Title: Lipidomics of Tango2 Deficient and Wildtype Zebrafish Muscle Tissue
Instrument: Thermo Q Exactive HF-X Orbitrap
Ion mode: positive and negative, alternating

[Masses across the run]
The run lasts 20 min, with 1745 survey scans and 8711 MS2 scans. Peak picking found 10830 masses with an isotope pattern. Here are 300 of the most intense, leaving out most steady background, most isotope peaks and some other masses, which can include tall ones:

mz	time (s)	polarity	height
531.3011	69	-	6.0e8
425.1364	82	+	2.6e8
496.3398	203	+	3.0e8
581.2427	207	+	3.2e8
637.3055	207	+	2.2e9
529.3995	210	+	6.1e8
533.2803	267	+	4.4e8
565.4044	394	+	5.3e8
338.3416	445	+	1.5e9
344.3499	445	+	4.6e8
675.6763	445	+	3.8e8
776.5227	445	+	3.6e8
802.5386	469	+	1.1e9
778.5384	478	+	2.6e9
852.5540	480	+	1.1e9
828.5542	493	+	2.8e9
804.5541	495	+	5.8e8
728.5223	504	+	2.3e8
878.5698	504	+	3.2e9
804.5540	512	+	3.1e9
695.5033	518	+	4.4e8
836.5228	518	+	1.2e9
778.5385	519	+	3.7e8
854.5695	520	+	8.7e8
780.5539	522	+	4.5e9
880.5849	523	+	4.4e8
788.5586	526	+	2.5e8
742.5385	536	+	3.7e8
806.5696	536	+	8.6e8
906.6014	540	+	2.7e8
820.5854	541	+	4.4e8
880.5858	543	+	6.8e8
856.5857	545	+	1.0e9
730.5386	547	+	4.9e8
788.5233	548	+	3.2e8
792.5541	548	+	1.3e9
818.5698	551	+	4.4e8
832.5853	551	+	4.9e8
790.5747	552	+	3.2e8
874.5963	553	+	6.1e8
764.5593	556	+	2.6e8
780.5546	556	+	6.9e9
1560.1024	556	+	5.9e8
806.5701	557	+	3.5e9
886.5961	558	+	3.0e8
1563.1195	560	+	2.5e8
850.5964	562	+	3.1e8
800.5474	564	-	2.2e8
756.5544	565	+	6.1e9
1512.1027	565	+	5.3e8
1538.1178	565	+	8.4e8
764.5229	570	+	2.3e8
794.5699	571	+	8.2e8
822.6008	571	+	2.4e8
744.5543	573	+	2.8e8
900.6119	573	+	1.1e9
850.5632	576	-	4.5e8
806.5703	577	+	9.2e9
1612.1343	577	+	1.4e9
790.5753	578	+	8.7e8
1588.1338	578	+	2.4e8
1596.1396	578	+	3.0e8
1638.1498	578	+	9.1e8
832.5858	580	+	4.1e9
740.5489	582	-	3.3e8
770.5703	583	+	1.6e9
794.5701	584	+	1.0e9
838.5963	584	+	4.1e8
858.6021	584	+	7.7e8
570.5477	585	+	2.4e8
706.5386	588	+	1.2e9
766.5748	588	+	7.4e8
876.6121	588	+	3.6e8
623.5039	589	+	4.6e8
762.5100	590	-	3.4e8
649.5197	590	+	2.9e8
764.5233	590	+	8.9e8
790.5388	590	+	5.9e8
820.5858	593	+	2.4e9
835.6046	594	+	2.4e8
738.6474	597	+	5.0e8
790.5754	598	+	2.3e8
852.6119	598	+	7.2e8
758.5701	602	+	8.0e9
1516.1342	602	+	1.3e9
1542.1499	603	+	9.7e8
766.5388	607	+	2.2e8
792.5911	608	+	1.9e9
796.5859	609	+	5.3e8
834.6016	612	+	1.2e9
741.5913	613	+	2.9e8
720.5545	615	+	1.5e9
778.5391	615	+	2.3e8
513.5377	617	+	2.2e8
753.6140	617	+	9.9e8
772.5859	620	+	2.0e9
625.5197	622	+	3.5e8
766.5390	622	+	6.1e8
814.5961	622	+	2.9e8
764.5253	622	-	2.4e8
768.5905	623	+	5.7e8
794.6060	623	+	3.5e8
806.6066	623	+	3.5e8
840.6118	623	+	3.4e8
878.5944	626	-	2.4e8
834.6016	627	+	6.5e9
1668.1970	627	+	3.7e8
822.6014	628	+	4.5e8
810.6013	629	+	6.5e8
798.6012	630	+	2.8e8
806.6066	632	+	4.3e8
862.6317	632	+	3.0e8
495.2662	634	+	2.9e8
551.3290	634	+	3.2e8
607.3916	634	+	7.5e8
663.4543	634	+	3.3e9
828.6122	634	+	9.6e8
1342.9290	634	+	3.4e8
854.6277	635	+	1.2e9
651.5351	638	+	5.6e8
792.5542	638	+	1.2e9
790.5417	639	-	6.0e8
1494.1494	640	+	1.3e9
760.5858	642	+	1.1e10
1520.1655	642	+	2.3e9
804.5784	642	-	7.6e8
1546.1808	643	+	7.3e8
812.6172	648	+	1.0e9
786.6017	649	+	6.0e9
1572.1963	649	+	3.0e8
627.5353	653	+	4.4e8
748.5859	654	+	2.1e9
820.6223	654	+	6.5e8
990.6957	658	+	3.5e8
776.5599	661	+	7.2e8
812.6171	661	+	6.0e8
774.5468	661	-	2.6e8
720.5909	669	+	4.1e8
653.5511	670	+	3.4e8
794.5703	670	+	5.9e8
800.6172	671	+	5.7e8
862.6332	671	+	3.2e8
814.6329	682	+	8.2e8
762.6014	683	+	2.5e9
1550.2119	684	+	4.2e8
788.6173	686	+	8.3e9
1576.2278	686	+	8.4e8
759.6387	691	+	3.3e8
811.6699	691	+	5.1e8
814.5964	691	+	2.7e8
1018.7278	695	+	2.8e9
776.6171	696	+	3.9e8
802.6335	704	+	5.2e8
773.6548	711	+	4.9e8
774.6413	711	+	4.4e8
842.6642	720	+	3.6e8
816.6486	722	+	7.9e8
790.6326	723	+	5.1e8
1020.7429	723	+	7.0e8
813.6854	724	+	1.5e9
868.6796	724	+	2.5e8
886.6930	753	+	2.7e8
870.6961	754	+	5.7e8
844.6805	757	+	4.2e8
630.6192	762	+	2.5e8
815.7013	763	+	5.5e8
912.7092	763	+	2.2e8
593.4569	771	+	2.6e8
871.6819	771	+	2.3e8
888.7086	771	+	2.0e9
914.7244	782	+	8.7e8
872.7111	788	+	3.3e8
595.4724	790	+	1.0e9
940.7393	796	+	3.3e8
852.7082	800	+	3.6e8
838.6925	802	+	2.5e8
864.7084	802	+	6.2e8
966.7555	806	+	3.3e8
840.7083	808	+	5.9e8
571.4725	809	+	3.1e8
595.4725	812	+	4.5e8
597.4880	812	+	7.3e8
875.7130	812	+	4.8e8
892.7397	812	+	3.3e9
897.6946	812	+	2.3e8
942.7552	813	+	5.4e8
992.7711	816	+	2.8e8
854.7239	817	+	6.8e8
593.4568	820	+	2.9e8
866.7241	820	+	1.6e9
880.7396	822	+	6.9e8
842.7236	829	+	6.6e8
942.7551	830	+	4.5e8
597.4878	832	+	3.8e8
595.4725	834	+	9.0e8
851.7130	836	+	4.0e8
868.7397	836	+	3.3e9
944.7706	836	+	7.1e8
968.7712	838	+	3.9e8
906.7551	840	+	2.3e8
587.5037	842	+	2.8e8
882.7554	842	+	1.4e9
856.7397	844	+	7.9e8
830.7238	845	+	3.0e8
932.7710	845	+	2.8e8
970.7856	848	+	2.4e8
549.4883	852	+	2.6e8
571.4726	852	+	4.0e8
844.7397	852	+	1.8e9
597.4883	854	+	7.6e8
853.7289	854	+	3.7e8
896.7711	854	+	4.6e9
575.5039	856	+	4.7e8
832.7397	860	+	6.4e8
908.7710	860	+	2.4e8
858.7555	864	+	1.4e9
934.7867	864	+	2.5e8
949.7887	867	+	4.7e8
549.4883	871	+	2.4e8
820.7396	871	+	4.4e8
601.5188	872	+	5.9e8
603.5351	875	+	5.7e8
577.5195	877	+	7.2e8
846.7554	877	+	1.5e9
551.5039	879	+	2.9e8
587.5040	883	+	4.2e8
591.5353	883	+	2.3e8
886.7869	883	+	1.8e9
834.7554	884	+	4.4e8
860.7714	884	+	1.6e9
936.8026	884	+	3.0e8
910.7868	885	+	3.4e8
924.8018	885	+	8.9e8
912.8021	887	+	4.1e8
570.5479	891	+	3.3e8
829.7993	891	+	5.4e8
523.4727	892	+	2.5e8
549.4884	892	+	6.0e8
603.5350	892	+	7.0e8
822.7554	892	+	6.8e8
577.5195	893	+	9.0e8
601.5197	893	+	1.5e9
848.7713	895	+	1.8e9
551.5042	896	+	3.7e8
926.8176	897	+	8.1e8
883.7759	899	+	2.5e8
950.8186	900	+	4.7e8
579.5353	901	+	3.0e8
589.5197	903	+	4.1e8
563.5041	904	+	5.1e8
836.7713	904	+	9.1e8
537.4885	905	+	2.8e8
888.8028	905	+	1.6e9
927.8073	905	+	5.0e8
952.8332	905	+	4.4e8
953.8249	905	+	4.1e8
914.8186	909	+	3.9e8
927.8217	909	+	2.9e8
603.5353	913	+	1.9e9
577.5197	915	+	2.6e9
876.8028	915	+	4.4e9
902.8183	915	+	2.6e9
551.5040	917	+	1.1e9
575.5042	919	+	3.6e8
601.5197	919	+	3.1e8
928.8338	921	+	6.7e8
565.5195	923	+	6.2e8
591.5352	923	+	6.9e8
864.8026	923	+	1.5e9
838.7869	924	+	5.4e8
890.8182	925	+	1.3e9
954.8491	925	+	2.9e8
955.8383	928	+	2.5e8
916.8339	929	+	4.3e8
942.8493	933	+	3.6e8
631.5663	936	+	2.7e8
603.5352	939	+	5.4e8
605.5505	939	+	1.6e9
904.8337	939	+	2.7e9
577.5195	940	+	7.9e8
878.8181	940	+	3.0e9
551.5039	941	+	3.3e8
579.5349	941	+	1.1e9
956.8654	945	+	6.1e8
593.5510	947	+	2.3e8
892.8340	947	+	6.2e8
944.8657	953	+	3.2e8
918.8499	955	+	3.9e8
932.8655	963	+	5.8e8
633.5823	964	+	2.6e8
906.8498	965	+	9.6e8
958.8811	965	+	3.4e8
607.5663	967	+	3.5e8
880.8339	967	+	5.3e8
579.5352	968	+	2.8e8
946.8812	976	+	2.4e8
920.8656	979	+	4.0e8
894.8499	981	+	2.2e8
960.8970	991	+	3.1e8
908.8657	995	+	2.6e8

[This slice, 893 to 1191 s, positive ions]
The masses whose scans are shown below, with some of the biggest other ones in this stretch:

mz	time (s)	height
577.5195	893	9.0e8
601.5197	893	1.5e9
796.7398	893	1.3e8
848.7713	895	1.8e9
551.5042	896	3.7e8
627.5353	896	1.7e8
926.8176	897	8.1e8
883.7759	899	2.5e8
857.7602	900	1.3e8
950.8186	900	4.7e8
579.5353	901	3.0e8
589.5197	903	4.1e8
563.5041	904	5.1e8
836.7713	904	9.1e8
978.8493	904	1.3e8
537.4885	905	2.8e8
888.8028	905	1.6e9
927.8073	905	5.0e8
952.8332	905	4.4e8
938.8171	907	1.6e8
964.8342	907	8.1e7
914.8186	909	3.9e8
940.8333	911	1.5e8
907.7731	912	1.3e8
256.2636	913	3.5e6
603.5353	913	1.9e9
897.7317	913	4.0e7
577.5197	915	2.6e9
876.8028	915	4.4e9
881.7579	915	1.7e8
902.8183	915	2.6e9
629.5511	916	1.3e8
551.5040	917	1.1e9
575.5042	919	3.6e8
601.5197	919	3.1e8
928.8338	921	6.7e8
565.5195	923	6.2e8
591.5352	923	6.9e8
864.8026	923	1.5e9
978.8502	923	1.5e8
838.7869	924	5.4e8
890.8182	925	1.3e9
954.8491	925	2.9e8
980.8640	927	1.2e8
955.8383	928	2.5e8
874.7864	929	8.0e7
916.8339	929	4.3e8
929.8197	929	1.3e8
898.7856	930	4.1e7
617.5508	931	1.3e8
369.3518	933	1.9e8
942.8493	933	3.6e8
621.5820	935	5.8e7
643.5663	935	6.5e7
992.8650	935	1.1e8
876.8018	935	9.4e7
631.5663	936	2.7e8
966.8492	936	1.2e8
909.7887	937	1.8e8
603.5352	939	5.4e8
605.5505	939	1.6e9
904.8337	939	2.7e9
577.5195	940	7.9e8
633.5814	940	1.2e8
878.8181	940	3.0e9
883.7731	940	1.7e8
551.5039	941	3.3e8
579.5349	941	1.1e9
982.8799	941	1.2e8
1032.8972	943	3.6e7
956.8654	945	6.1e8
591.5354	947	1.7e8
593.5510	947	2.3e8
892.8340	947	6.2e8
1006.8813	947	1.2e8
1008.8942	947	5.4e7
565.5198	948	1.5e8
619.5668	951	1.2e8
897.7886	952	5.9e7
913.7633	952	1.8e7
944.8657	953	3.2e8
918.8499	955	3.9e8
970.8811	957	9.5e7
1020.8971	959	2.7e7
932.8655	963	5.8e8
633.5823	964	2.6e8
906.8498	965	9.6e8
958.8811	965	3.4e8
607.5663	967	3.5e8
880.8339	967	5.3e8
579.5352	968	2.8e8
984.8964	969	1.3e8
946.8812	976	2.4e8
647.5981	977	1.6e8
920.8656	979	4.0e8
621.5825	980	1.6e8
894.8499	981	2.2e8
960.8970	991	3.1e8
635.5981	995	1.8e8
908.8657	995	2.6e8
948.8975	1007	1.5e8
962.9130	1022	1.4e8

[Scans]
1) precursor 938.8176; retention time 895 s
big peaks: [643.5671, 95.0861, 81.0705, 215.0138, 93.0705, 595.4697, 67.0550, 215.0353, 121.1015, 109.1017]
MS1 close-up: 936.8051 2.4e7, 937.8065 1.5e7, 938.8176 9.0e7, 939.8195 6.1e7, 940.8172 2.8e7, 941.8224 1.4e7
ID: C60H108NO6+; most likely C60H104O6 as [M+NH4]+. No structure assigned. (p = 0.99).
Peak formulas, by exact mass:
  m/z 67.0550 C5H7+
  m/z 81.0705 C6H9+
  m/z 93.0705 C7H9+
  m/z 95.0861 C7H11+
  m/z 109.1017 C8H13+
  m/z 121.1015 C9H13+
  m/z 215.0353 C12H7O4+
  m/z 643.5671 C42H75O4+

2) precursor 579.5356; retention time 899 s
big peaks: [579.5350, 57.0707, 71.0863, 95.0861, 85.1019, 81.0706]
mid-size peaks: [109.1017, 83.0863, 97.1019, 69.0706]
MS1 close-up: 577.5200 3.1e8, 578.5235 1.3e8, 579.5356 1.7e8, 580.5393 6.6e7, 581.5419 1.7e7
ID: C37H71O4+; most likely C37H72O5 as [M+H-H2O]+. No structure assigned. (p = 0.86). Likely class: Glycerolipids.
Peak formulas, by exact mass:
  m/z 57.0707 C4H9+
  m/z 69.0706 C5H9+
  m/z 71.0863 C5H11+
  m/z 81.0706 C6H9+
  m/z 83.0863 C6H11+
  m/z 85.1019 C6H13+
  m/z 95.0861 C7H11+
  m/z 97.1019 C7H13+
  m/z 109.1017 C8H13+
  m/z 579.5350 C37H71O4+ (precursor)

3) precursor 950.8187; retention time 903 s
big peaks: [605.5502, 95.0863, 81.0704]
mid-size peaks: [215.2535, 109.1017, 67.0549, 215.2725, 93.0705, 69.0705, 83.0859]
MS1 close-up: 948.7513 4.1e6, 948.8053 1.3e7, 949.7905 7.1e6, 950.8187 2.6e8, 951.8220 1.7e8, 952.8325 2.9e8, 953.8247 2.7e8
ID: The ion is C61H108NO6+. (p = 0.97).
Peak formulas, by exact mass:
  m/z 67.0549 C5H7+
  m/z 69.0705 C5H9+
  m/z 81.0704 C6H9+
  m/z 83.0859 C6H11+
  m/z 93.0705 C7H9+
  m/z 95.0863 C7H11+
  m/z 109.1017 C8H13+

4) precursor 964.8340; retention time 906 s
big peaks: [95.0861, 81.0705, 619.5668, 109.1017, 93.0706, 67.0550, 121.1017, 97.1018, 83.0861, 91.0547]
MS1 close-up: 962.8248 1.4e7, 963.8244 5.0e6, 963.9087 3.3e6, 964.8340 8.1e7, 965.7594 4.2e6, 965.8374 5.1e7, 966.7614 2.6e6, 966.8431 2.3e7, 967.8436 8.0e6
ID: C62H110NO6+; most likely C62H106O6 as [M+NH4]+. No structure assigned. (p = 0.97). Likely class: Glycerolipids.
Peak formulas, by exact mass:
  m/z 67.0550 C5H7+
  m/z 81.0705 C6H9+
  m/z 83.0861 C6H11+
  m/z 91.0547 C7H7+
  m/z 93.0706 C7H9+
  m/z 95.0861 C7H11+
  m/z 97.1018 C7H13+
  m/z 109.1017 C8H13+
  m/z 121.1017 C9H13+
  m/z 619.5668 C40H75O4+

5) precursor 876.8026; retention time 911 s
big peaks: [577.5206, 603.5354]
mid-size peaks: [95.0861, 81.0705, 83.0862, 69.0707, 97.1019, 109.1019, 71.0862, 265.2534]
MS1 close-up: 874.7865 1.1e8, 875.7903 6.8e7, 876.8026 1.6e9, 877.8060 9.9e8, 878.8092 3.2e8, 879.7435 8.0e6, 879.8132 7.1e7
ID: Lipid: TG 52:2 (C55H102O6, [M+NH4]+).
Peak formulas, by exact mass:
  m/z 69.0707 C5H9+
  m/z 71.0862 C5H11+
  m/z 81.0705 C6H9+
  m/z 83.0862 C6H11+
  m/z 95.0861 C7H11+
  m/z 97.1019 C7H13+
  m/z 109.1019 C8H13+
  m/z 265.2534 C18H33O+
  m/z 577.5206 C37H69O4+
  m/z 603.5354 C39H71O4+

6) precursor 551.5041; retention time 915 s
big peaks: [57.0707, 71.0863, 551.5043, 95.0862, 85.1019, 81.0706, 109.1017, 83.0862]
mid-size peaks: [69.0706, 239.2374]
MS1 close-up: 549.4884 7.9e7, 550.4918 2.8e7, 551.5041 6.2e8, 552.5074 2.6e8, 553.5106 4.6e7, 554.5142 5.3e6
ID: Tentative composition C35H67O4+.
Peak formulas, by exact mass:
  m/z 57.0707 C4H9+
  m/z 69.0706 C5H9+
  m/z 71.0863 C5H11+
  m/z 81.0706 C6H9+
  m/z 83.0862 C6H11+
  m/z 85.1019 C6H13+
  m/z 95.0862 C7H11+
  m/z 109.1017 C8H13+
  m/z 239.2374 C16H31O+
  m/z 551.5043 C35H67O4+ (precursor)

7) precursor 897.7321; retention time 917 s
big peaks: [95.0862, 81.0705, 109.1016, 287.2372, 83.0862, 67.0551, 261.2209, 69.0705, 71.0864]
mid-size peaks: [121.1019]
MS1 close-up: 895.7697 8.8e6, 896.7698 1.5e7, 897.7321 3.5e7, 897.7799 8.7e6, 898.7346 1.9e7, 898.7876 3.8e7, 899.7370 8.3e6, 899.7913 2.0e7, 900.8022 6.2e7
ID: Elutes with scan 5, and together they fit one molecule, C55H102O6, as [M+NH4]+ there and [M+K]+ here. That would make the ion C55H102KO6+.
Peak formulas, by exact mass:
  m/z 67.0551 C5H7+
  m/z 69.0705 C5H9+
  m/z 71.0864 C5H11+
  m/z 81.0705 C6H9+
  m/z 83.0862 C6H11+
  m/z 95.0862 C7H11+
  m/z 109.1016 C8H13+
  m/z 121.1019 C9H13+
  m/z 287.2372 C20H31O+

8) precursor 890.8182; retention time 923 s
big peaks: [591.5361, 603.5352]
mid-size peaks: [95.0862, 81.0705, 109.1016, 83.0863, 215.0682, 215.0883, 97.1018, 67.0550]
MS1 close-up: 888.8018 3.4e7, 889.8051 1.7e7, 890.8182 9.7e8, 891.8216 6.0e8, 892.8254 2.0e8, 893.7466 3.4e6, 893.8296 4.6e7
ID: Level 3: TG 53:2 | C56H104O6 | [M+NH4]+.
Peak formulas, by exact mass:
  m/z 67.0550 C5H7+
  m/z 81.0705 C6H9+
  m/z 83.0863 C6H11+
  m/z 95.0862 C7H11+
  m/z 97.1018 C7H13+
  m/z 109.1016 C8H13+
  m/z 591.5361 C38H71O4+
  m/z 603.5352 C39H71O4+

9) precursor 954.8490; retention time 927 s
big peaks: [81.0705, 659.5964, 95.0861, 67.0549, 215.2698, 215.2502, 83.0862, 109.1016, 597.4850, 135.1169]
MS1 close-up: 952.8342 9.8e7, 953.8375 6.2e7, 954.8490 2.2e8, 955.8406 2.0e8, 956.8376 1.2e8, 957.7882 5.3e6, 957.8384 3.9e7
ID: Tentative composition C61H112NO6+.
Peak formulas, by exact mass:
  m/z 67.0549 C5H7+
  m/z 81.0705 C6H9+
  m/z 83.0862 C6H11+
  m/z 95.0861 C7H11+
  m/z 109.1016 C8H13+
  m/z 135.1169 C10H15+

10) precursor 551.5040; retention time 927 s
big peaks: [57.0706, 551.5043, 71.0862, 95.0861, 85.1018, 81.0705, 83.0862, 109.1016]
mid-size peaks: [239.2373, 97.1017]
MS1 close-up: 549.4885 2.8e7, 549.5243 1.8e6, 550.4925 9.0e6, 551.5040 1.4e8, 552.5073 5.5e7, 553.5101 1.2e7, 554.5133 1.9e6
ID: The ion is C35H67O4+. (p = 1.00). Likely class: Glycerolipids.
Peak formulas, by exact mass:
  m/z 57.0706 C4H9+
  m/z 71.0862 C5H11+
  m/z 81.0705 C6H9+
  m/z 83.0862 C6H11+
  m/z 85.1018 C6H13+
  m/z 95.0861 C7H11+
  m/z 97.1017 C7H13+
  m/z 109.1016 C8H13+
  m/z 239.2373 C16H31O+
  m/z 551.5043 C35H67O4+ (precursor)

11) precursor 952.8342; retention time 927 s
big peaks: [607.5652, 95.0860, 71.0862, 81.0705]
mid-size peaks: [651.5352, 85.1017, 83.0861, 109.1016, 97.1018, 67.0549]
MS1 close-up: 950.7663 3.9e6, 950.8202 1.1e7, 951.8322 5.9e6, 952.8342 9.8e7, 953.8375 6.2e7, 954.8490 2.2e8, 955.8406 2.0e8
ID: [M+NH4]+ of TG 58:6, C61H106O6 (rule-based lipid annotation).
Peak formulas, by exact mass:
  m/z 67.0549 C5H7+
  m/z 71.0862 C5H11+
  m/z 81.0705 C6H9+
  m/z 83.0861 C6H11+
  m/z 85.1017 C6H13+
  m/z 95.0860 C7H11+
  m/z 97.1018 C7H13+
  m/z 109.1016 C8H13+
  m/z 651.5352 C43H71O4+

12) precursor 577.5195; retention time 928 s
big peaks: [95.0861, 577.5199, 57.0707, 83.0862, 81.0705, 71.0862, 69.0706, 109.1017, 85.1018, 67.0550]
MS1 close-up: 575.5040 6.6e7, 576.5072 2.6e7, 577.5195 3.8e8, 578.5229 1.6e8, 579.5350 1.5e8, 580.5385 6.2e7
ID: This mass peaks at the same time as that of scan 5, whose fragments include this mass, so it may be a piece formed before the scan. Without that clue: The ion is C37H69O4+. (p = 1.00). Likely class: Glycerolipids.
Peak formulas, by exact mass:
  m/z 57.0707 C4H9+
  m/z 67.0550 C5H7+
  m/z 69.0706 C5H9+
  m/z 71.0862 C5H11+
  m/z 81.0705 C6H9+
  m/z 83.0862 C6H11+
  m/z 85.1018 C6H13+
  m/z 95.0861 C7H11+
  m/z 109.1017 C8H13+
  m/z 577.5199 C37H69O4+ (precursor)

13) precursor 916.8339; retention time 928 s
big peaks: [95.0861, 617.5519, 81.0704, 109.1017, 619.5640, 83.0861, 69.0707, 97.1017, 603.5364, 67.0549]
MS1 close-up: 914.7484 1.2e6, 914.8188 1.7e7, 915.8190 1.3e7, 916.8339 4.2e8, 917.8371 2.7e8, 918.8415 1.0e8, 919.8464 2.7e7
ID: triacylglycerol; TG 55:3; C58H106O6; [M+NH4]+.
Peak formulas, by exact mass:
  m/z 67.0549 C5H7+
  m/z 69.0707 C5H9+
  m/z 81.0704 C6H9+
  m/z 83.0861 C6H11+
  m/z 95.0861 C7H11+
  m/z 97.1017 C7H13+
  m/z 109.1017 C8H13+
  m/z 603.5364 C39H71O4+
  m/z 617.5519 C40H73O4+

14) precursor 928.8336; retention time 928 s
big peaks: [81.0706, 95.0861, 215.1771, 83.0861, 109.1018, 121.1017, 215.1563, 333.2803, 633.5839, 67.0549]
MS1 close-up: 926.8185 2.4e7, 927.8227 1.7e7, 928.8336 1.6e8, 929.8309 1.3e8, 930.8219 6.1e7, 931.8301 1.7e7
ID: C59H110NO6+; most likely C59H106O6 as [M+NH4]+. No structure assigned. (p = 0.94). Likely class: Glycerolipids.
Peak formulas, by exact mass:
  m/z 67.0549 C5H7+
  m/z 81.0706 C6H9+
  m/z 83.0861 C6H11+
  m/z 95.0861 C7H11+
  m/z 109.1018 C8H13+
  m/z 121.1017 C9H13+
  m/z 333.2803 C22H37O2+
  m/z 633.5839 C41H77O4+

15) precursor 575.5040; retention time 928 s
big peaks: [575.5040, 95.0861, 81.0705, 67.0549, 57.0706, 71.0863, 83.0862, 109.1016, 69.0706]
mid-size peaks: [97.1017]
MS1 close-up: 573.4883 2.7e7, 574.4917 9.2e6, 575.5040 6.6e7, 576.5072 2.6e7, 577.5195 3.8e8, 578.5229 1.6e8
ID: C37H67O4+; most likely C37H68O5 as [M+H-H2O]+. No structure assigned. (p = 0.95).
Peak formulas, by exact mass:
  m/z 57.0706 C4H9+
  m/z 67.0549 C5H7+
  m/z 69.0706 C5H9+
  m/z 71.0863 C5H11+
  m/z 81.0705 C6H9+
  m/z 83.0862 C6H11+
  m/z 95.0861 C7H11+
  m/z 97.1017 C7H13+
  m/z 109.1016 C8H13+
  m/z 575.5040 C37H67O4+ (precursor)

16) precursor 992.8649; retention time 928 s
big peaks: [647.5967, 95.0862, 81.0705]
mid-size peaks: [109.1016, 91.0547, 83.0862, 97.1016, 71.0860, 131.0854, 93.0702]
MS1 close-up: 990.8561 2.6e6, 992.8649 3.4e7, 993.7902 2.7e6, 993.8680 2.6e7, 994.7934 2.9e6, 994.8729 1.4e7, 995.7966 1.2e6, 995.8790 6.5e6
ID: The ion is C64H114NO6+. (p = 0.97). Likely class: Glycerolipids.
Peak formulas, by exact mass:
  m/z 71.0860 C5H11+
  m/z 81.0705 C6H9+
  m/z 83.0862 C6H11+
  m/z 91.0547 C7H7+
  m/z 93.0702 C7H9+
  m/z 95.0862 C7H11+
  m/z 97.1016 C7H13+
  m/z 109.1016 C8H13+
  m/z 131.0854 C10H11+

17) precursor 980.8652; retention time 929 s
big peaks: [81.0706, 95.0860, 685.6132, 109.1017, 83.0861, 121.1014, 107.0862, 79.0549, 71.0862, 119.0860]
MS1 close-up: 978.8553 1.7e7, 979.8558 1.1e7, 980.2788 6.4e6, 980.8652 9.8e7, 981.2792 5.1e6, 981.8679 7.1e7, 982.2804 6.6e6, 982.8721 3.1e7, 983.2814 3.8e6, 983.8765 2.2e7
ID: The ion is C63H114NO6+. (p = 0.93).
Peak formulas, by exact mass:
  m/z 71.0862 C5H11+
  m/z 79.0549 C6H7+
  m/z 81.0706 C6H9+
  m/z 83.0861 C6H11+
  m/z 95.0860 C7H11+
  m/z 107.0862 C8H11+
  m/z 109.1017 C8H13+
  m/z 119.0860 C9H11+
  m/z 121.1014 C9H13+

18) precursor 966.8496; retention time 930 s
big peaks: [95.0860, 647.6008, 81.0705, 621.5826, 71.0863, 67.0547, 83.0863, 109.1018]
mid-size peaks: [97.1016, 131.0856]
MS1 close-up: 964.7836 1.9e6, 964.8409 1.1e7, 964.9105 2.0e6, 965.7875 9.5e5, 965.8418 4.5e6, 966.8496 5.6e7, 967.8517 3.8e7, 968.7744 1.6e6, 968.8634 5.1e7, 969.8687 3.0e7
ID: C62H112NO6+; most likely C62H108O6 as [M+NH4]+. No structure assigned. (p = 0.97). Likely class: Glycerolipids.
Peak formulas, by exact mass:
  m/z 67.0547 C5H7+
  m/z 71.0863 C5H11+
  m/z 81.0705 C6H9+
  m/z 83.0863 C6H11+
  m/z 95.0860 C7H11+
  m/z 97.1016 C7H13+
  m/z 109.1018 C8H13+
  m/z 131.0856 C10H11+
  m/z 621.5826 C40H77O4+
  m/z 647.6008 C42H79O4+

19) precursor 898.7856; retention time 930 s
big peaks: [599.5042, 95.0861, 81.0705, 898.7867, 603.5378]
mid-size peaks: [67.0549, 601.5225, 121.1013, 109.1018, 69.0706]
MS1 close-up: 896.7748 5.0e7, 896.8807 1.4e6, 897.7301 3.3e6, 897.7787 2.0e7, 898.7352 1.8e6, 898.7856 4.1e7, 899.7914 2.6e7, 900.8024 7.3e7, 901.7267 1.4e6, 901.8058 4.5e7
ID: C57H104NO6+; most likely C57H100O6 as [M+NH4]+. No structure assigned. (p = 0.98). Likely class: Glycerolipids.
Peak formulas, by exact mass:
  m/z 67.0549 C5H7+
  m/z 69.0706 C5H9+
  m/z 81.0705 C6H9+
  m/z 95.0861 C7H11+
  m/z 109.1018 C8H13+
  m/z 121.1013 C9H13+
  m/z 599.5042 C39H67O4+
  m/z 601.5225 C39H69O4+
  m/z 603.5378 C39H71O4+
  m/z 898.7867 C57H104NO6+ (precursor)

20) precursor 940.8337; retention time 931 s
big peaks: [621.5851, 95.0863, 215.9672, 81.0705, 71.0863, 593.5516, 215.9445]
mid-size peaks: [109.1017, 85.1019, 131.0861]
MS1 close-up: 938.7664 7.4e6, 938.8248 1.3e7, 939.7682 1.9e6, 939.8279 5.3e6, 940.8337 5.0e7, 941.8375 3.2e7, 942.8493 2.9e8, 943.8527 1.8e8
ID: Lipid: TG 57:5 (C60H106O6, [M+NH4]+).
Peak formulas, by exact mass:
  m/z 71.0863 C5H11+
  m/z 81.0705 C6H9+
  m/z 85.1019 C6H13+
  m/z 95.0863 C7H11+
  m/z 109.1017 C8H13+
  m/z 131.0861 C10H11+
  m/z 593.5516 C38H73O4+
  m/z 621.5851 C40H77O4+

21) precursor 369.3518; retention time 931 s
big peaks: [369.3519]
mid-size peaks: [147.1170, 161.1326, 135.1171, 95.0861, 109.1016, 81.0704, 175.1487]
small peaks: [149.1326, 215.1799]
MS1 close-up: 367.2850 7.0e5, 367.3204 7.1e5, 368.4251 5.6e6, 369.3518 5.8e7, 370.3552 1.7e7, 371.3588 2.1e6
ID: The ion is C27H45+. (p = 1.00). Likely class: Steroids and steroid derivatives.
Peak formulas, by exact mass:
  m/z 81.0704 C6H9+
  m/z 95.0861 C7H11+
  m/z 109.1016 C8H13+
  m/z 135.1171 C10H15+
  m/z 147.1170 C11H15+
  m/z 149.1326 C11H17+
  m/z 161.1326 C12H17+
  m/z 175.1487 C13H19+
  m/z 215.1799 C16H23+
  m/z 369.3519 C27H45+ (precursor)

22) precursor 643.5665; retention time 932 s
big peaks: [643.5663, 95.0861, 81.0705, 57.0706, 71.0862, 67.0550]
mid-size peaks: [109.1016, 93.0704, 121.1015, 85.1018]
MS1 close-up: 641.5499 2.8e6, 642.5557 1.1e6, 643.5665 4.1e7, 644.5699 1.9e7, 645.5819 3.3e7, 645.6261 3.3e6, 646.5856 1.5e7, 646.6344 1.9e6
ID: Tentative composition C40H76NaO4+. Another ion of the same compound would help confirm this. (p = 0.85).
Peak formulas, by exact mass:
  m/z 57.0706 C4H9+
  m/z 67.0550 C5H7+
  m/z 71.0862 C5H11+
  m/z 81.0705 C6H9+
  m/z 85.1018 C6H13+
  m/z 93.0704 C7H9+
  m/z 95.0861 C7H11+
  m/z 109.1016 C8H13+
  m/z 121.1015 C9H13+
  m/z 643.5663 C40H76NaO4+ (precursor)

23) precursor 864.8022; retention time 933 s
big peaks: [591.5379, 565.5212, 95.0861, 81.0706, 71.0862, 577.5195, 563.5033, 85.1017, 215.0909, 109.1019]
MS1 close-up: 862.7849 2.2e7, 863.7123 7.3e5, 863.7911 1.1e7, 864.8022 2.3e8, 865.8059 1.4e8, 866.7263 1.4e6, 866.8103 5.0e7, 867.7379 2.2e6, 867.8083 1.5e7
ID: Level 3: TG 51:1 | C54H102O6 | [M+NH4]+.
Peak formulas, by exact mass:
  m/z 71.0862 C5H11+
  m/z 81.0706 C6H9+
  m/z 85.1017 C6H13+
  m/z 95.0861 C7H11+
  m/z 109.1019 C8H13+
  m/z 565.5212 C36H69O4+
  m/z 577.5195 C37H69O4+
  m/z 591.5379 C38H71O4+

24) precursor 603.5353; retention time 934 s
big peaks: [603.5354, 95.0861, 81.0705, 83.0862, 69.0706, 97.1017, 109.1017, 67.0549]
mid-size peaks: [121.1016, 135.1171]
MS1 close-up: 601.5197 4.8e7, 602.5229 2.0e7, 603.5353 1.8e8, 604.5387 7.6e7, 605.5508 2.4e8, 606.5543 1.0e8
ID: The ion is C39H71O4+. (p = 1.00). Likely class: Glycerolipids.
Peak formulas, by exact mass:
  m/z 67.0549 C5H7+
  m/z 69.0706 C5H9+
  m/z 81.0705 C6H9+
  m/z 83.0862 C6H11+
  m/z 95.0861 C7H11+
  m/z 97.1017 C7H13+
  m/z 109.1017 C8H13+
  m/z 121.1016 C9H13+
  m/z 135.1171 C10H15+
  m/z 603.5354 C39H71O4+ (precursor)

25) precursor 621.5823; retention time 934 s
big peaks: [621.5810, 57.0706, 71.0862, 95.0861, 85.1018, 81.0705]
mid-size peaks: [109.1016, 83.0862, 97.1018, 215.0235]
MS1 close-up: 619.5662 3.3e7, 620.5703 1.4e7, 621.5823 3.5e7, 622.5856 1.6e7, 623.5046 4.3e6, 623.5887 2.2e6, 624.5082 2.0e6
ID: Elutes with scan 18, which has this ion among its fragments, so it may be a piece formed before the scan. Without that clue: The ion is C40H77O4+. (p = 1.00). Likely class: Glycerolipids.
Peak formulas, by exact mass:
  m/z 57.0706 C4H9+
  m/z 71.0862 C5H11+
  m/z 81.0705 C6H9+
  m/z 83.0862 C6H11+
  m/z 85.1018 C6H13+
  m/z 95.0861 C7H11+
  m/z 97.1018 C7H13+
  m/z 109.1016 C8H13+
  m/z 621.5810 C40H77O4+ (precursor)

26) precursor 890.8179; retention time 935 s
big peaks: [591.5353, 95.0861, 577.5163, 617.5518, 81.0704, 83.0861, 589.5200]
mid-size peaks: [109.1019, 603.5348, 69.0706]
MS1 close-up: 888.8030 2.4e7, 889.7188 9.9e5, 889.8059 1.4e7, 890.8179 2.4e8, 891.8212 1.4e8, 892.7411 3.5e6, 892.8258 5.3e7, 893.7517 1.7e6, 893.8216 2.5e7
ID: Level 3: TG 53:2 | C56H104O6 | [M+NH4]+.
Peak formulas, by exact mass:
  m/z 69.0706 C5H9+
  m/z 81.0704 C6H9+
  m/z 83.0861 C6H11+
  m/z 95.0861 C7H11+
  m/z 109.1019 C8H13+
  m/z 589.5200 C38H69O4+
  m/z 591.5353 C38H71O4+
  m/z 617.5518 C40H73O4+

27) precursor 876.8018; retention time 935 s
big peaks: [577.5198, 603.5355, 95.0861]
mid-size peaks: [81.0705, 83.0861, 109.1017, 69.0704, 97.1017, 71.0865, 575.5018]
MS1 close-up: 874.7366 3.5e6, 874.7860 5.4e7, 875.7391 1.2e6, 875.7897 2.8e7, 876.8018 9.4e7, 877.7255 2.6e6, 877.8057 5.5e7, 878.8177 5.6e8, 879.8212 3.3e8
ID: Lipid: TG 52:2 (C55H102O6, [M+NH4]+).
Peak formulas, by exact mass:
  m/z 69.0704 C5H9+
  m/z 71.0865 C5H11+
  m/z 81.0705 C6H9+
  m/z 83.0861 C6H11+
  m/z 95.0861 C7H11+
  m/z 97.1017 C7H13+
  m/z 109.1017 C8H13+
  m/z 577.5198 C37H69O4+
  m/z 603.5355 C39H71O4+

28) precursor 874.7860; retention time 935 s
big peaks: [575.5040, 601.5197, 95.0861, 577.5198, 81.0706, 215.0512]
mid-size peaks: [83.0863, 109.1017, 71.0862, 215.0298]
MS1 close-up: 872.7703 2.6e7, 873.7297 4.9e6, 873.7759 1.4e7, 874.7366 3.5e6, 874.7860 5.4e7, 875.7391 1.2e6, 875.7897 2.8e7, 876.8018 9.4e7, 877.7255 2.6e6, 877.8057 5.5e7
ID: [M+NH4]+ of TG 52:3, C55H100O6 (rule-based lipid annotation).
Peak formulas, by exact mass:
  m/z 71.0862 C5H11+
  m/z 81.0706 C6H9+
  m/z 83.0863 C6H11+
  m/z 95.0861 C7H11+
  m/z 109.1017 C8H13+
  m/z 575.5040 C37H67O4+
  m/z 577.5198 C37H69O4+
  m/z 601.5197 C39H69O4+

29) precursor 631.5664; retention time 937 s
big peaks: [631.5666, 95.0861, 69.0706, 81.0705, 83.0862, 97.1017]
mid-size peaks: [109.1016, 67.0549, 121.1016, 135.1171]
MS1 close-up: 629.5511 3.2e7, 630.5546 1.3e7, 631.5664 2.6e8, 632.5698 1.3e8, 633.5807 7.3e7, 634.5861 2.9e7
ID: The ion is C41H75O4+. (p = 0.99). Likely class: Glycerolipids.
Peak formulas, by exact mass:
  m/z 67.0549 C5H7+
  m/z 69.0706 C5H9+
  m/z 81.0705 C6H9+
  m/z 83.0862 C6H11+
  m/z 95.0861 C7H11+
  m/z 97.1017 C7H13+
  m/z 109.1016 C8H13+
  m/z 121.1016 C9H13+
  m/z 135.1171 C10H15+
  m/z 631.5666 C41H75O4+ (precursor)

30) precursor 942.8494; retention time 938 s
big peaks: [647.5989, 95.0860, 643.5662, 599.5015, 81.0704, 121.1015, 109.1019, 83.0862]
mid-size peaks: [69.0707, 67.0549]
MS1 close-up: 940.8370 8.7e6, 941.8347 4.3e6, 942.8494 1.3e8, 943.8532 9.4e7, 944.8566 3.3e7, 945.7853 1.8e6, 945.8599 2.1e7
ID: C60H112NO6+; most likely C60H108O6 as [M+NH4]+. No structure assigned. (p = 0.96).
Peak formulas, by exact mass:
  m/z 67.0549 C5H7+
  m/z 69.0707 C5H9+
  m/z 81.0704 C6H9+
  m/z 83.0862 C6H11+
  m/z 95.0860 C7H11+
  m/z 109.1019 C8H13+
  m/z 121.1015 C9H13+
  m/z 647.5989 C42H79O4+

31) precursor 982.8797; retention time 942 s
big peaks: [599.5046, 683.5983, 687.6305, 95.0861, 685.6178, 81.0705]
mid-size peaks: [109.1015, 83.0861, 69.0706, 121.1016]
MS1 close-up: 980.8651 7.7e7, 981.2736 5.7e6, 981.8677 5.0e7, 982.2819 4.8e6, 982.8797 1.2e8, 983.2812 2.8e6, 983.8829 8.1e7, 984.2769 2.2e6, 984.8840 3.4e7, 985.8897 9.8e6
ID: [M+NH4]+ of TG 60:5, C63H112O6 (rule-based lipid annotation).
Peak formulas, by exact mass:
  m/z 69.0706 C5H9+
  m/z 81.0705 C6H9+
  m/z 83.0861 C6H11+
  m/z 95.0861 C7H11+
  m/z 109.1015 C8H13+
  m/z 121.1016 C9H13+
  m/z 599.5046 C39H67O4+
  m/z 683.5983 C45H79O4+
  m/z 685.6178 C45H81O4+
  m/z 687.6305 C45H83O4+

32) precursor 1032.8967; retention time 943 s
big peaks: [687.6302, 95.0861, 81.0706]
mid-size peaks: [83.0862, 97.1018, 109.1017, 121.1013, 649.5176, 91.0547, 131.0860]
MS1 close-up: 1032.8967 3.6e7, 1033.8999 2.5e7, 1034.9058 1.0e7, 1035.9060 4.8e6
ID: Tentative composition C67H118NO6+.
Peak formulas, by exact mass:
  m/z 81.0706 C6H9+
  m/z 83.0862 C6H11+
  m/z 91.0547 C7H7+
  m/z 95.0861 C7H11+
  m/z 97.1018 C7H13+
  m/z 109.1017 C8H13+
  m/z 121.1013 C9H13+
  m/z 131.0860 C10H11+
  m/z 687.6302 C45H83O4+

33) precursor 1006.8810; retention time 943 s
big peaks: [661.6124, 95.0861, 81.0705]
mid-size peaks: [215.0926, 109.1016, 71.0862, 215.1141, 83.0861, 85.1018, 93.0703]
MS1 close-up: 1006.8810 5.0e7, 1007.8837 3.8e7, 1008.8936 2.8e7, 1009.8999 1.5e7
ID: The ion is C65H116NO6+. (p = 0.99).
Peak formulas, by exact mass:
  m/z 71.0862 C5H11+
  m/z 81.0705 C6H9+
  m/z 83.0861 C6H11+
  m/z 85.1018 C6H13+
  m/z 93.0703 C7H9+
  m/z 95.0861 C7H11+
  m/z 109.1016 C8H13+
  m/z 215.0926 C10H15O5+

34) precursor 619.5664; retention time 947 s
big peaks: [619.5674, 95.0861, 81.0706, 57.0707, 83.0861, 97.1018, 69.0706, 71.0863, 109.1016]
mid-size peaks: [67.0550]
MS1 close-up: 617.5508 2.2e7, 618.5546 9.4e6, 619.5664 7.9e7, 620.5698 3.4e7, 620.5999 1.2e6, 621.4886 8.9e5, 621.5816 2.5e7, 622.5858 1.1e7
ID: The ion is C40H75O4+. (p = 0.96).
Peak formulas, by exact mass:
  m/z 57.0707 C4H9+
  m/z 67.0550 C5H7+
  m/z 69.0706 C5H9+
  m/z 71.0863 C5H11+
  m/z 81.0706 C6H9+
  m/z 83.0861 C6H11+
  m/z 95.0861 C7H11+
  m/z 97.1018 C7H13+
  m/z 109.1016 C8H13+
  m/z 619.5674 C40H75O4+ (precursor)

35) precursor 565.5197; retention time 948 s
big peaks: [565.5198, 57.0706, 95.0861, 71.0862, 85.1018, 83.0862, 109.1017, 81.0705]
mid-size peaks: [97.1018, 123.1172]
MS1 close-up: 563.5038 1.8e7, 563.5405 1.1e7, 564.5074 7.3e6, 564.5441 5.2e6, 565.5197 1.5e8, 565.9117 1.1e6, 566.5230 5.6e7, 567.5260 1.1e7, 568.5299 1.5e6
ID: The ion is C36H69O4+. (p = 0.93). Likely class: Glycerolipids.
Peak formulas, by exact mass:
  m/z 57.0706 C4H9+
  m/z 71.0862 C5H11+
  m/z 81.0705 C6H9+
  m/z 83.0862 C6H11+
  m/z 85.1018 C6H13+
  m/z 95.0861 C7H11+
  m/z 97.1018 C7H13+
  m/z 109.1017 C8H13+
  m/z 123.1172 C9H15+
  m/z 565.5198 C36H69O4+ (precursor)

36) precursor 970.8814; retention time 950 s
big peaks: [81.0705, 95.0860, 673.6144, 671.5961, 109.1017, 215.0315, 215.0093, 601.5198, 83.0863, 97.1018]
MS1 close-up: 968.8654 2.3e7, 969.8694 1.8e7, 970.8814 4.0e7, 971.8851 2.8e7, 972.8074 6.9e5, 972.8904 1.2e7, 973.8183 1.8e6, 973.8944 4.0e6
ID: triacylglycerol; TG 59:4; C62H112O6; [M+NH4]+. Sum composition; the individual chains are not resolved.
Peak formulas, by exact mass:
  m/z 81.0705 C6H9+
  m/z 83.0863 C6H11+
  m/z 95.0860 C7H11+
  m/z 97.1018 C7H13+
  m/z 109.1017 C8H13+
  m/z 601.5198 C39H69O4+
  m/z 673.6144 C44H81O4+

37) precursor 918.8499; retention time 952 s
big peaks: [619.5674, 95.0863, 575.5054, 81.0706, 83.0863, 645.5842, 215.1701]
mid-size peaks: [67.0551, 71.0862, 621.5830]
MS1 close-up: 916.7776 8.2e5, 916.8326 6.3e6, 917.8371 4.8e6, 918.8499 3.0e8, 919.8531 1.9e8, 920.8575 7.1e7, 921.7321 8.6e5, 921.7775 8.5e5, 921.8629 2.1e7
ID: [M+NH4]+ of TG 55:2, C58H108O6 (rule-based lipid annotation).
Peak formulas, by exact mass:
  m/z 67.0551 C5H7+
  m/z 71.0862 C5H11+
  m/z 81.0706 C6H9+
  m/z 83.0863 C6H11+
  m/z 95.0863 C7H11+
  m/z 575.5054 C37H67O4+
  m/z 619.5674 C40H75O4+
  m/z 621.5830 C40H77O4+
  m/z 645.5842 C42H77O4+

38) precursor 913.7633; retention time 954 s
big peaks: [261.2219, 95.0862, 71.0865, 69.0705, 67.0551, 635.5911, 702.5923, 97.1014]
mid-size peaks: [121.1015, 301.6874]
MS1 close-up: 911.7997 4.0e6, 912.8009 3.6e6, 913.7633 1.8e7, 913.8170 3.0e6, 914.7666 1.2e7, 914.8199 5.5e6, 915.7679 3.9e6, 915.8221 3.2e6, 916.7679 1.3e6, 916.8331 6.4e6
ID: Tentative composition C56H106KO6+.
Peak formulas, by exact mass:
  m/z 67.0551 C5H7+
  m/z 69.0705 C5H9+
  m/z 71.0865 C5H11+
  m/z 95.0862 C7H11+
  m/z 97.1014 C7H13+
  m/z 121.1015 C9H13+
  m/z 261.2219 C18H29O+
  m/z 635.5911 C43H80K+

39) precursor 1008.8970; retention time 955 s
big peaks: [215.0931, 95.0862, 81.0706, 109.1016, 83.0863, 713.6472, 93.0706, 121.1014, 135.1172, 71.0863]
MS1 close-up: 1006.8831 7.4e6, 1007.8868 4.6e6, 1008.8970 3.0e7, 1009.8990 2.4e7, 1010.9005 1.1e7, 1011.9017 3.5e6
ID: Tentative composition C65H118NO6+.
Peak formulas, by exact mass:
  m/z 71.0863 C5H11+
  m/z 81.0706 C6H9+
  m/z 83.0863 C6H11+
  m/z 93.0706 C7H9+
  m/z 95.0862 C7H11+
  m/z 109.1016 C8H13+
  m/z 121.1014 C9H13+
  m/z 135.1172 C10H15+
  m/z 215.0931 C10H15O5+
  m/z 713.6472 C47H85O4+

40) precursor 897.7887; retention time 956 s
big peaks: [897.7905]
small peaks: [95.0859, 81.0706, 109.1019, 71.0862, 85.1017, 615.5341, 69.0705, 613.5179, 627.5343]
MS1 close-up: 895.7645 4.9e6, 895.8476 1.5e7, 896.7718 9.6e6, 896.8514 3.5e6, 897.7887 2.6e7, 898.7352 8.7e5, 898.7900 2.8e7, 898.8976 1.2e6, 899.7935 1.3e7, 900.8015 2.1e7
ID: Tentative composition C56H106NaO6+. (p = 0.57).
Peak formulas, by exact mass:
  m/z 69.0705 C5H9+
  m/z 71.0862 C5H11+
  m/z 81.0706 C6H9+
  m/z 85.1017 C6H13+
  m/z 95.0859 C7H11+
  m/z 109.1019 C8H13+
  m/z 613.5179 C38H70NaO4+
  m/z 615.5341 C38H72NaO4+
  m/z 627.5343 C39H72NaO4+
  m/z 897.7905 C56H106NaO6+ (precursor)

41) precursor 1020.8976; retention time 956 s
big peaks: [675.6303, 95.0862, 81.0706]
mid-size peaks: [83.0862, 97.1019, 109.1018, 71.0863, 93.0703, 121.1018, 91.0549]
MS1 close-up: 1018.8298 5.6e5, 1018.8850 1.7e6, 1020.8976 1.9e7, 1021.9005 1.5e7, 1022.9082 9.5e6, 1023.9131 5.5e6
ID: C66H118NO6+; most likely C66H114O6 as [M+NH4]+. No structure assigned. (p = 0.97). Likely class: Glycerolipids.
Peak formulas, by exact mass:
  m/z 71.0863 C5H11+
  m/z 81.0706 C6H9+
  m/z 83.0862 C6H11+
  m/z 91.0549 C7H7+
  m/z 93.0703 C7H9+
  m/z 95.0862 C7H11+
  m/z 97.1019 C7H13+
  m/z 109.1018 C8H13+
  m/z 121.1018 C9H13+
  m/z 675.6303 C44H83O4+

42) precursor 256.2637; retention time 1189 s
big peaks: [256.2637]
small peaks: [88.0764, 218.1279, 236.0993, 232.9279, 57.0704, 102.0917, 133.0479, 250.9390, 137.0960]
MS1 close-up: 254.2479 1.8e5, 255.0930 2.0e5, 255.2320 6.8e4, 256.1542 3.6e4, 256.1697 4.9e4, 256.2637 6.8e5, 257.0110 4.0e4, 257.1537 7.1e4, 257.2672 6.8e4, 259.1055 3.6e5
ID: The ion is C16H34NO+.

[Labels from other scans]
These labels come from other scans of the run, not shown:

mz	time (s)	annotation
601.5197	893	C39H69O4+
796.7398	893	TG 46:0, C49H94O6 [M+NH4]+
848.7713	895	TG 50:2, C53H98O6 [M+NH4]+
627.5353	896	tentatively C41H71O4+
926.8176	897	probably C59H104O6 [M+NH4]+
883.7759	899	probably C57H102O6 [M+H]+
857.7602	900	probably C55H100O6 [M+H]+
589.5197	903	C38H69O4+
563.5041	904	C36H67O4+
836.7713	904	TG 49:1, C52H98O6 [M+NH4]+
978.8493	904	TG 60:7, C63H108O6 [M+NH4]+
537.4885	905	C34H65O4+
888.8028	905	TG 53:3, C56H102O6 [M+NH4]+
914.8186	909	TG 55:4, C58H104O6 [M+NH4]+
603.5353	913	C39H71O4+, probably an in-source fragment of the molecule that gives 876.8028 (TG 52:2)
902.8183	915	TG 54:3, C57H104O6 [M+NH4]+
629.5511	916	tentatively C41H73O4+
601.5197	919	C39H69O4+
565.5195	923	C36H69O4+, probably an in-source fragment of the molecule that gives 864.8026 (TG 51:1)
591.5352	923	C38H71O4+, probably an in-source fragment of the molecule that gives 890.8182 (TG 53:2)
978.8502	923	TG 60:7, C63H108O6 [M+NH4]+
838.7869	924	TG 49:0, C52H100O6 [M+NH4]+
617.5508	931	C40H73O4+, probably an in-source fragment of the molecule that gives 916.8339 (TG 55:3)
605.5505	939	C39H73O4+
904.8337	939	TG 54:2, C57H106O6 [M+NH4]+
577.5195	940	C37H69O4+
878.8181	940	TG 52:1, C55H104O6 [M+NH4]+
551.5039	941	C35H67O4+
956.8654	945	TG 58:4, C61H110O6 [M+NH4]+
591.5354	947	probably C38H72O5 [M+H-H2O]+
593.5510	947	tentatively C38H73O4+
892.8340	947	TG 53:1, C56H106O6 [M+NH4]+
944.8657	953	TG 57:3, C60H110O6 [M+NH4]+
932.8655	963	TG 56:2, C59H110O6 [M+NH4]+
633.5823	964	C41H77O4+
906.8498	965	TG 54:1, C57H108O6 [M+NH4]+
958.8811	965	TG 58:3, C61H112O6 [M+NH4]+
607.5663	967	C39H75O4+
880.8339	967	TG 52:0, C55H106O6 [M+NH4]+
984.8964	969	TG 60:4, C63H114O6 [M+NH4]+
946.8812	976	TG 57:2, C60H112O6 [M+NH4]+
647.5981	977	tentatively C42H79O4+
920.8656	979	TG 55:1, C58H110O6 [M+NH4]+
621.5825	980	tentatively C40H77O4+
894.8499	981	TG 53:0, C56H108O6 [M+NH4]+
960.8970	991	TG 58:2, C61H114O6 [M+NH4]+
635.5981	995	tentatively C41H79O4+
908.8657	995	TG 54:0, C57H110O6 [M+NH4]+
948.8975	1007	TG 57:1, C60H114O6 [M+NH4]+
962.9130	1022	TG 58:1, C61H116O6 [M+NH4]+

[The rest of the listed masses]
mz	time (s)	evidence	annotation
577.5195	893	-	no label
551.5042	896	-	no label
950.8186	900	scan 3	C61H108NO6+
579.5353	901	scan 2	probably C37H72O5 [M+H-H2O]+
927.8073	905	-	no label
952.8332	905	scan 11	TG 58:6, C61H106O6 [M+NH4]+
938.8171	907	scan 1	probably C60H104O6 [M+NH4]+
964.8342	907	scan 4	probably C62H106O6 [M+NH4]+
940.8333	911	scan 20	TG 57:5, C60H106O6 [M+NH4]+
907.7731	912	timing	probably [M+Na]+ of the molecule that gives 902.8183 (TG 54:3)
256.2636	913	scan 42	probably C16H34NO+
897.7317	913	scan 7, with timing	probably [M+K]+ of the molecule that gives 876.8028 (TG 52:2)
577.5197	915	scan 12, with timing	C37H69O4+, probably an in-source fragment of the molecule that gives 876.8028 (TG 52:2)
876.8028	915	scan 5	TG 52:2, C55H102O6 [M+NH4]+
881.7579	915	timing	probably [M+Na]+ of the molecule that gives 876.8028 (TG 52:2)
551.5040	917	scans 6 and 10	tentatively C35H67O4+
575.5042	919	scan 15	probably C37H68O5 [M+H-H2O]+
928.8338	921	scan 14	probably C59H106O6 [M+NH4]+
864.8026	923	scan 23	TG 51:1, C54H102O6 [M+NH4]+
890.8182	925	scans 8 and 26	TG 53:2, C56H104O6 [M+NH4]+
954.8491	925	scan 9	tentatively C61H112NO6+
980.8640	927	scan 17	C63H114NO6+
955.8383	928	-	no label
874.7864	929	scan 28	TG 52:3, C55H100O6 [M+NH4]+
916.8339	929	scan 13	TG 55:3, C58H106O6 [M+NH4]+
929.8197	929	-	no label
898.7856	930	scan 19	probably C57H100O6 [M+NH4]+
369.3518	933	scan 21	C27H45+
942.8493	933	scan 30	probably C60H108O6 [M+NH4]+
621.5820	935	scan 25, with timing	C40H77O4+, probably an in-source fragment of the molecule that gives 966.8492 (C62H108O6)
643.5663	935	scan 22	tentatively C40H76NaO4+
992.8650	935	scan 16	C64H114NO6+
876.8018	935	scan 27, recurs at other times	TG 52:2, C55H102O6 [M+NH4]+ (perhaps background, or a peak's tail)
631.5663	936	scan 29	C41H75O4+
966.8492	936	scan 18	probably C62H108O6 [M+NH4]+
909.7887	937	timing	probably [M+Na]+ of the molecule that gives 904.8337 (TG 54:2)
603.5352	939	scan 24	C39H71O4+
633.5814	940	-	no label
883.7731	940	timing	probably [M+Na]+ of the molecule that gives 878.8181 (TG 52:1)
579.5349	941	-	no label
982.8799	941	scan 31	TG 60:5, C63H112O6 [M+NH4]+
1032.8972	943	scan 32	tentatively C67H118NO6+
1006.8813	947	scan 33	C65H116NO6+
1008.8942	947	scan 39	tentatively C65H118NO6+
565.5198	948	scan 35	C36H69O4+
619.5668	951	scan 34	C40H75O4+
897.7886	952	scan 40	tentatively C56H106NaO6+
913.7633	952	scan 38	tentatively C56H106KO6+
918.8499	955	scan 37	TG 55:2, C58H108O6 [M+NH4]+
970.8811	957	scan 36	TG 59:4, C62H112O6 [M+NH4]+
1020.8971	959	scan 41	probably C66H114O6 [M+NH4]+
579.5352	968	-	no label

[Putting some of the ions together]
- At 915 s, 5 masses probably come from one molecule, TG 52:2 (C55H102O6): 876.8028 [M+NH4]+, 881.7579 [M+Na]+, 897.7317 [M+K]+, 577.5197 fragment and 603.5353 fragment.
- At 915 s, 2 masses probably come from one molecule, TG 54:3 (C57H104O6): 902.8183 [M+NH4]+ and 907.7731 [M+Na]+.
- At 923 s, 2 masses probably come from one molecule, TG 51:1 (C54H102O6): 864.8026 [M+NH4]+ and 565.5195 fragment.
- At 925 s, 2 masses probably come from one molecule, TG 53:2 (C56H104O6): 890.8182 [M+NH4]+ and 591.5352 fragment.
- At 929 s, 2 masses probably come from one molecule, TG 55:3 (C58H106O6): 916.8339 [M+NH4]+ and 617.5508 fragment.
- At 936 s, 2 masses probably come from one molecule, C62H108O6: 966.8492 [M+NH4]+ and 621.5820 fragment.
- At 939 s, 2 masses probably come from one molecule, TG 54:2 (C57H106O6): 904.8337 [M+NH4]+ and 909.7887 [M+Na]+.
- At 940 s, 2 masses probably come from one molecule, TG 52:1 (C55H104O6): 878.8181 [M+NH4]+ and 883.7731 [M+Na]+.